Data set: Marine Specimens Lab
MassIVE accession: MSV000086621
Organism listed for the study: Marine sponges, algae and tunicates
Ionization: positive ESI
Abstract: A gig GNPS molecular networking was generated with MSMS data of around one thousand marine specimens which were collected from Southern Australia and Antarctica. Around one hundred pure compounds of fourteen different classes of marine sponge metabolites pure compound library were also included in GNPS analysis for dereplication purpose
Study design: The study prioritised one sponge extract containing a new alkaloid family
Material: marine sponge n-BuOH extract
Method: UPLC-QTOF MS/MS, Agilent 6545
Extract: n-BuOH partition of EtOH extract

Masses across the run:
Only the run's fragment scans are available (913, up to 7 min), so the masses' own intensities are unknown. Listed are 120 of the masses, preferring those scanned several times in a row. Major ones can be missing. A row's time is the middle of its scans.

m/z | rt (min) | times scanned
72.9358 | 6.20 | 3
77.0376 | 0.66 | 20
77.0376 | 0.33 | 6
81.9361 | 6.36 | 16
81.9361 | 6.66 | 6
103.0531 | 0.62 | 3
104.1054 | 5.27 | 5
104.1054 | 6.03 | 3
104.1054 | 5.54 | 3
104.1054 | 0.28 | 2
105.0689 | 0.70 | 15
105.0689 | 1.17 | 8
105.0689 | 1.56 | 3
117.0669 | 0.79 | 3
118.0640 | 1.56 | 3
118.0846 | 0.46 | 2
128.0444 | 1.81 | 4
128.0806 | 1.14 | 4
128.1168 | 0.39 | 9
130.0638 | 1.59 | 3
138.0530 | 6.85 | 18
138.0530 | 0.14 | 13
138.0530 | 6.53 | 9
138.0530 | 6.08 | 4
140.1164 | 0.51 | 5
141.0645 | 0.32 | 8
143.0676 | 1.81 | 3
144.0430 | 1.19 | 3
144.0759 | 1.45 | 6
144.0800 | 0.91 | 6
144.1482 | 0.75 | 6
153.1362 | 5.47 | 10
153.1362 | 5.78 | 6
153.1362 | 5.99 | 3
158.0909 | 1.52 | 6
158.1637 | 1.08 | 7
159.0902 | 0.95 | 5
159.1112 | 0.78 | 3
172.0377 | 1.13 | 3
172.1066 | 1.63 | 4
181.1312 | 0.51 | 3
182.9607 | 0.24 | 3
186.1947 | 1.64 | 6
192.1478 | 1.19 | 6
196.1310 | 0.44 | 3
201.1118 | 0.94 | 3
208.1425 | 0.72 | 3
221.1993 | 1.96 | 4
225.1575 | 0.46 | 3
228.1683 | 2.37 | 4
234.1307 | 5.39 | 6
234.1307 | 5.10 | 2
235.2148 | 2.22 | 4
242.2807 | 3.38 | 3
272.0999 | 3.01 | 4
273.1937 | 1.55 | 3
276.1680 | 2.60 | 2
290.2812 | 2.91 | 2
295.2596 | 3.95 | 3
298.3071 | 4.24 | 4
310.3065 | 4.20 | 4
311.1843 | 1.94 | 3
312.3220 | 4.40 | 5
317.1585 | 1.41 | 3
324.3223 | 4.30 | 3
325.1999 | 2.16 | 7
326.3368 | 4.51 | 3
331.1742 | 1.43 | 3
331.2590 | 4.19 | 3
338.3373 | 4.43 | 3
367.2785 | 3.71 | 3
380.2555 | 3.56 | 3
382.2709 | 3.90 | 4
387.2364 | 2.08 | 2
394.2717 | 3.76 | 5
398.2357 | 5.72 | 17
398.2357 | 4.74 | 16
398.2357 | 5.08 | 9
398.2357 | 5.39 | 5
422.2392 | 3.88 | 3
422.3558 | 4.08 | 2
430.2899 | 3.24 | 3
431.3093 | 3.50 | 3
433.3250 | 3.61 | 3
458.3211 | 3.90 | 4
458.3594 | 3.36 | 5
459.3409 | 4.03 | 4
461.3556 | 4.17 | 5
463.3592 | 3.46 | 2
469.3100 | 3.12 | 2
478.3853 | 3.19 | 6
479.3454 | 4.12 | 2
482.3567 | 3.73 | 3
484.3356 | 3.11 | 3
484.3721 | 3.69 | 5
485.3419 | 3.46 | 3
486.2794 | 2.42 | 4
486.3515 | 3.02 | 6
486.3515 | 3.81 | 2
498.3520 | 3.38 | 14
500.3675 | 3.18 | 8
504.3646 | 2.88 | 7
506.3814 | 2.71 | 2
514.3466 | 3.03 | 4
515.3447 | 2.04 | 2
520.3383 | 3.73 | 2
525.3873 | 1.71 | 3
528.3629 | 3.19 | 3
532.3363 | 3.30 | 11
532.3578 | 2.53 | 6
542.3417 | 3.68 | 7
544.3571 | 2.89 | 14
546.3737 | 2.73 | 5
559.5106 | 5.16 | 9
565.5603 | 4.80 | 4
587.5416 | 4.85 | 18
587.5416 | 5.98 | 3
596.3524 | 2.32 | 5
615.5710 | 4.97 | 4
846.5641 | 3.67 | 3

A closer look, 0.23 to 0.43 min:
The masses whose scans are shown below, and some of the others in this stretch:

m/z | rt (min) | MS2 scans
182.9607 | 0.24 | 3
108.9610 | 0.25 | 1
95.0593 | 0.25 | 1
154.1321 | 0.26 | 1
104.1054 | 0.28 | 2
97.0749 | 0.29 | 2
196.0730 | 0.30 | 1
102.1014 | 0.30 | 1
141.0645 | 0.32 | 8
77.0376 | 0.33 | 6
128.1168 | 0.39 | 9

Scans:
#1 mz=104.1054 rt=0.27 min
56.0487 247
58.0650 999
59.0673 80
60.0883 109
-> The ion is C5H14NO+. Estimated probability 1.00.
Peak formulas, by exact mass: 56.0487 C3H6N+ | 58.0650 C3H8N+ (C2H6O lost)

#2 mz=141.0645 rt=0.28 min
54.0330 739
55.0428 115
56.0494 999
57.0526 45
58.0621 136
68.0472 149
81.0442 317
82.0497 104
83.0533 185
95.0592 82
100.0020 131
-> C6H9N2O2+; most likely C6H8N2O2 as [M+H]+. No structure assigned. Estimated probability 0.94.
Candidates for C6H8N2O2 [M+H]+, with the chance of each: 1,3-dimethyluracil, Cn1ccc(=O)n(C)c1=O, p=0.15 | not listed, p=0.85
Peak formulas, by exact mass: 54.0330 C3H4N+ (C3H5NO2 lost) | 56.0494 C3H6N+ (C3H3NO2 lost) | 81.0442 C4H5N2+ (C2H4O2 lost) | 95.0592 C5H7N2+ (CH2O2 lost)

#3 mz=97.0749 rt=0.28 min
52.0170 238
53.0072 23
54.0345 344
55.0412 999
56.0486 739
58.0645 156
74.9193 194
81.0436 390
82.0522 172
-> Ion formula probably C5H9N2+. Estimated probability 0.87.
Peak formulas, by exact mass: 52.0170 C3H2N+ (C2H7N lost) | 54.0345 C3H4N+ (C2H5N lost) | 56.0486 C3H6N+ (C2H3N lost) | 58.0645 C3H8N+ (C2HN lost) | 81.0436 C4H5N2+ (CH4 lost)

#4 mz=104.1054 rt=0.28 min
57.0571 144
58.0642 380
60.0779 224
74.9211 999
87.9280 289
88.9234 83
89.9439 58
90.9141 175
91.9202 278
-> Losses from the precursor: C2H6O to 58.0642. By mass alone: 58.0642 C3H8N+.

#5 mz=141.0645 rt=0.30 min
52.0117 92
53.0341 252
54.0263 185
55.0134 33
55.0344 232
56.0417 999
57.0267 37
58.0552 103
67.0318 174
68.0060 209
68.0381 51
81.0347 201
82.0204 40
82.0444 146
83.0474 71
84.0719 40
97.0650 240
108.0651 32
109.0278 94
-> The ion is C6H9N2O2+. A better scan would help confirm this. Some main peaks are unassigned, so the spectrum may be mixed.

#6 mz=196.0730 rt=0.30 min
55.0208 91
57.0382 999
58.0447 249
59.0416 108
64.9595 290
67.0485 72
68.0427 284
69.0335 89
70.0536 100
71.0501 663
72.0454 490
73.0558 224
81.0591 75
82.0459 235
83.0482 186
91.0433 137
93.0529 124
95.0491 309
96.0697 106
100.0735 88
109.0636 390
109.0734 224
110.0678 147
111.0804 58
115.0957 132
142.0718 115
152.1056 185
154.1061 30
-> By mass alone: 72.0454 C3H6NO+, 71.0501 C4H7O+.

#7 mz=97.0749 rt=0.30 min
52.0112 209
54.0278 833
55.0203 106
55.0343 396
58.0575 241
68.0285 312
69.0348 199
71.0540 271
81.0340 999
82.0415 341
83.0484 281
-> Ion formula probably C5H9N2+. A better scan would help confirm this. Some main peaks are unassigned, so the spectrum may be mixed.

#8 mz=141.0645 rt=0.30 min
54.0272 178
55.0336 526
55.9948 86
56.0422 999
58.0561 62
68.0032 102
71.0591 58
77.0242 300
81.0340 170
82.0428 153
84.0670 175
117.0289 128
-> The ion is C6H9N2O2+. A better scan would help confirm this. Some main peaks are unassigned, so the spectrum may be mixed.

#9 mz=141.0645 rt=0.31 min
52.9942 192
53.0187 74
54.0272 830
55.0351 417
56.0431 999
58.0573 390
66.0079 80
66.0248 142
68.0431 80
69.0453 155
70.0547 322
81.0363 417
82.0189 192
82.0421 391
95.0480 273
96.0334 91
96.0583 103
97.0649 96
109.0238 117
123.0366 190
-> The ion is C6H9N2O2+. A better scan would help confirm this. Some main peaks are unassigned, so the spectrum may be mixed.

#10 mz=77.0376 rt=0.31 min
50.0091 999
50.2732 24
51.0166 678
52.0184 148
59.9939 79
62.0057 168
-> Ion formula probably C6H5+. This ion alone may not settle the call. Some main peaks are unassigned, so the spectrum may be mixed.

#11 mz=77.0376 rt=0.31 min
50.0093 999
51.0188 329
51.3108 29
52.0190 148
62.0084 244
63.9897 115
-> Ion formula probably C6H5+. This ion alone may not settle the call. Some main peaks are unassigned, so the spectrum may be mixed.

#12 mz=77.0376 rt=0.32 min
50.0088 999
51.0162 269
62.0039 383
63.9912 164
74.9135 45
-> Ion formula probably C6H5+. This ion alone may not settle the call. Some main peaks are unassigned, so the spectrum may be mixed.

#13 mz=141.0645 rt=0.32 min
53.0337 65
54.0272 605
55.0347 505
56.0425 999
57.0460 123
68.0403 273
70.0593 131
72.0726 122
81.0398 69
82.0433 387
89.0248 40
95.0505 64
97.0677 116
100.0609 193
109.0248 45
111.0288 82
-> The ion is C6H9N2O2+. A better scan would help confirm this. Some main peaks are unassigned, so the spectrum may be mixed.

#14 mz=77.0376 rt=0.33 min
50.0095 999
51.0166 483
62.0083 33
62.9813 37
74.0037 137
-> Ion formula probably C6H5+. This ion alone may not settle the call. Some main peaks are unassigned, so the spectrum may be mixed.

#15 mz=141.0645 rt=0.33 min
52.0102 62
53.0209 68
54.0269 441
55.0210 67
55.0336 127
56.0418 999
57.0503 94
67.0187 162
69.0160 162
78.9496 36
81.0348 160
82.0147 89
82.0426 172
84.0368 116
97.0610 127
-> Ion formula probably C6H9N2O2+. A better scan would help confirm this. Some main peaks are unassigned, so the spectrum may be mixed.

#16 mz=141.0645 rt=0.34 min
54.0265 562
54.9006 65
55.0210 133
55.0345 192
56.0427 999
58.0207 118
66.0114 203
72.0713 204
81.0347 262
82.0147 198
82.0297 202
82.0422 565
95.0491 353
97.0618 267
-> Ion formula probably C6H9N2O2+. A better scan would help confirm this. Some main peaks are unassigned, so the spectrum may be mixed.

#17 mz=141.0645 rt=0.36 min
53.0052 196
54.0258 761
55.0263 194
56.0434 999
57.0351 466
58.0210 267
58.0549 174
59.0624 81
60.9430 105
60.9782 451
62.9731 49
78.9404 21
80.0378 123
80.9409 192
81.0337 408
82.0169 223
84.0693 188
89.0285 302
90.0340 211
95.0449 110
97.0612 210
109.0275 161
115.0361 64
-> The ion is C6H9N2O2+. A better scan would help confirm this. Some main peaks are unassigned, so the spectrum may be mixed.

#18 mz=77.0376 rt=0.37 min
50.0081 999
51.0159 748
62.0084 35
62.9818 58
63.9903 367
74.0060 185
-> Ion formula probably C6H5+. This ion alone may not settle the call. Some main peaks are unassigned, so the spectrum may be mixed.

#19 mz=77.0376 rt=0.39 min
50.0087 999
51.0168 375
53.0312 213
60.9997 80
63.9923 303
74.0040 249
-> Ion formula probably C6H5+. This ion alone may not settle the call. Some main peaks are unassigned, so the spectrum may be mixed.

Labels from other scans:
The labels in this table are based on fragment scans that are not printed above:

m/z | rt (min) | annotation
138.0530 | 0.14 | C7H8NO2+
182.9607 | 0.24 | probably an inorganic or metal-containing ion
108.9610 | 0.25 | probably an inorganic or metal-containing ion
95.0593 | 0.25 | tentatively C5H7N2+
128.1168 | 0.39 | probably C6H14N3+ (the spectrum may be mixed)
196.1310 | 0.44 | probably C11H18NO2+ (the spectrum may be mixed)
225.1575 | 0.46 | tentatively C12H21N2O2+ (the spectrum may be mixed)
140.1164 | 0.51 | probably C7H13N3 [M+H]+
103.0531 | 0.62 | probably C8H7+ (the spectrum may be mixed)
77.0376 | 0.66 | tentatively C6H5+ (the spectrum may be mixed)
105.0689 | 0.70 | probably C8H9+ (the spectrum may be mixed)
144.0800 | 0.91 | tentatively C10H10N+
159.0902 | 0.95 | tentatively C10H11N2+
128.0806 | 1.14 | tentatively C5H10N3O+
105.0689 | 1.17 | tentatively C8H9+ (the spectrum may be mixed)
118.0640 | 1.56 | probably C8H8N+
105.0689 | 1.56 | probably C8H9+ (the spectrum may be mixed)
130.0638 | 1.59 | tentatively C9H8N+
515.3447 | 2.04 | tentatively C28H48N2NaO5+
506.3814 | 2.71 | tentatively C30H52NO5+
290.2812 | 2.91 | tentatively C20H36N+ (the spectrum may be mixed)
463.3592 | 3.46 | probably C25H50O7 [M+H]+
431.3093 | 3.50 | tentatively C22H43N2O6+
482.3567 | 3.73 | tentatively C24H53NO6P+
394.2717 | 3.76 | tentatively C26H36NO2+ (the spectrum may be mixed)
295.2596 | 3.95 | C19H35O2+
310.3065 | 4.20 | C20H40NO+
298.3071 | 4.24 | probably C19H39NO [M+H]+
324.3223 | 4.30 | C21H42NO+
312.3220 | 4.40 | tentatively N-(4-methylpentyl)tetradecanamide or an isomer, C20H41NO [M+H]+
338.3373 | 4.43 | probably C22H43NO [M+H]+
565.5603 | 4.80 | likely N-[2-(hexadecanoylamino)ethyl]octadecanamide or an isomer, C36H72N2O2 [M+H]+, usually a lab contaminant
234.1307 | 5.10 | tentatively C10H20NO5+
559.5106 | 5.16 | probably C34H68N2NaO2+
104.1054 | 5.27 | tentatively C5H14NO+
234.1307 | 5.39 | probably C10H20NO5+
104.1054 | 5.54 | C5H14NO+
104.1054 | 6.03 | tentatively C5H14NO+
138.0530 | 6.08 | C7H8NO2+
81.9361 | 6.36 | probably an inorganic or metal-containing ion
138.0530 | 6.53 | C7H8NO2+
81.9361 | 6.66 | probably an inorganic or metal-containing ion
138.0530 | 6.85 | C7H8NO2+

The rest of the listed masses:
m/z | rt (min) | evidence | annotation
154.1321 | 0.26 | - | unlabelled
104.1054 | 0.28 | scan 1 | C5H14NO+
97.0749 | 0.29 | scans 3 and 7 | tentatively C5H9N2+
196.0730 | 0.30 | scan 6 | unlabelled
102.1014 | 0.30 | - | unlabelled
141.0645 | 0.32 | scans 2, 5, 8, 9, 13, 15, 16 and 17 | probably C6H8N2O2 [M+H]+
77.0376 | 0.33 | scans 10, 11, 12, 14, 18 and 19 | tentatively C6H5+ (the spectrum may be mixed)
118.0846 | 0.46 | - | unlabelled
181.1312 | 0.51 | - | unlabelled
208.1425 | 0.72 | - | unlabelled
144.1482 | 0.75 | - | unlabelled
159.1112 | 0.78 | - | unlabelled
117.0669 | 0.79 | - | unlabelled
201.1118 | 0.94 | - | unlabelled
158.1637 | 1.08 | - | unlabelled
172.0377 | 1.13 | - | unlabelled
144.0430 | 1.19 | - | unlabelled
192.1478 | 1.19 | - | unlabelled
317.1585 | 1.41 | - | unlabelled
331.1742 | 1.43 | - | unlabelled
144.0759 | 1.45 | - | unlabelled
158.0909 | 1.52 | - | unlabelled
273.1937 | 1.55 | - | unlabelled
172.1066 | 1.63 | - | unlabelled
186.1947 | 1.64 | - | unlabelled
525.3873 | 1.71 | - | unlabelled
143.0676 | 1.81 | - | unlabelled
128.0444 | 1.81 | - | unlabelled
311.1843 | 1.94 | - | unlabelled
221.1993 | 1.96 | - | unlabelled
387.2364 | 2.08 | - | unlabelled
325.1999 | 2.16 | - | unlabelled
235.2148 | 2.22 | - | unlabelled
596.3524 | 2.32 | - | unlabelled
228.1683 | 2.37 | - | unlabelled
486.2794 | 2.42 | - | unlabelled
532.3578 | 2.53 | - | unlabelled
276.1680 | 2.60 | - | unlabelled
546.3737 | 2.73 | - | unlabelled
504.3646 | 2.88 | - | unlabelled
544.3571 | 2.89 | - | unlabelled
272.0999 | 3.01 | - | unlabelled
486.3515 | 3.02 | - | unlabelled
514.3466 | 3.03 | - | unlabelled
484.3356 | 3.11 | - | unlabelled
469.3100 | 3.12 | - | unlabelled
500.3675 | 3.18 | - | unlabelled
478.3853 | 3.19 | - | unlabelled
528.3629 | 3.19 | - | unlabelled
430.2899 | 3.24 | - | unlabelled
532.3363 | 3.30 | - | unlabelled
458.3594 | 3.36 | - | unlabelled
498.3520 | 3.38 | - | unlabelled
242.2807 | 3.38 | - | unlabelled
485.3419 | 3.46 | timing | probably [M+Na]+ of the molecule that gives 463.3592 (C25H50O7)
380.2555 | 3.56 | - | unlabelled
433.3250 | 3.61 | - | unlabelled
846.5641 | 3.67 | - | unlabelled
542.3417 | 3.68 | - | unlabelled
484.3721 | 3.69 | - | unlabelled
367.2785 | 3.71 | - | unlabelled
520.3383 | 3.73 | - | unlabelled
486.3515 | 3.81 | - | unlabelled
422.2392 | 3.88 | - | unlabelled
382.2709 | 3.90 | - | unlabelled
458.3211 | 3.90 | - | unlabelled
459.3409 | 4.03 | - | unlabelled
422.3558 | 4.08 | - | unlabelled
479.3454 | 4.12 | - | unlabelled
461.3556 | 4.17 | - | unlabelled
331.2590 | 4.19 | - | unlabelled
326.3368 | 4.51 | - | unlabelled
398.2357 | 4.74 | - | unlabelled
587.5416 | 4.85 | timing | probably [M+Na]+ of the molecule that gives 565.5603 (likely N-[2-(hexadecanoylamino)ethyl]octadecanamide or an isomer), usually a lab contaminant
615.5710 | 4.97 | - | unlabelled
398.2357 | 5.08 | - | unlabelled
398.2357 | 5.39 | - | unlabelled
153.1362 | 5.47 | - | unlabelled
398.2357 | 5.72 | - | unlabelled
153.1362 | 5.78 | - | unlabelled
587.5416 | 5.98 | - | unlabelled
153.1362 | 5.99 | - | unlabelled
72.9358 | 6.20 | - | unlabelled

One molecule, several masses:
- At 3.46 min, 2 masses probably come from one molecule, C25H50O7: 463.3592 [M+H]+ and 485.3419 [M+Na]+.
- At 4.80 min, 2 masses probably come from one molecule, likely N-[2-(hexadecanoylamino)ethyl]octadecanamide or an isomer (C36H72N2O2), usually a lab contaminant: 565.5603 [M+H]+ and 587.5416 [M+Na]+.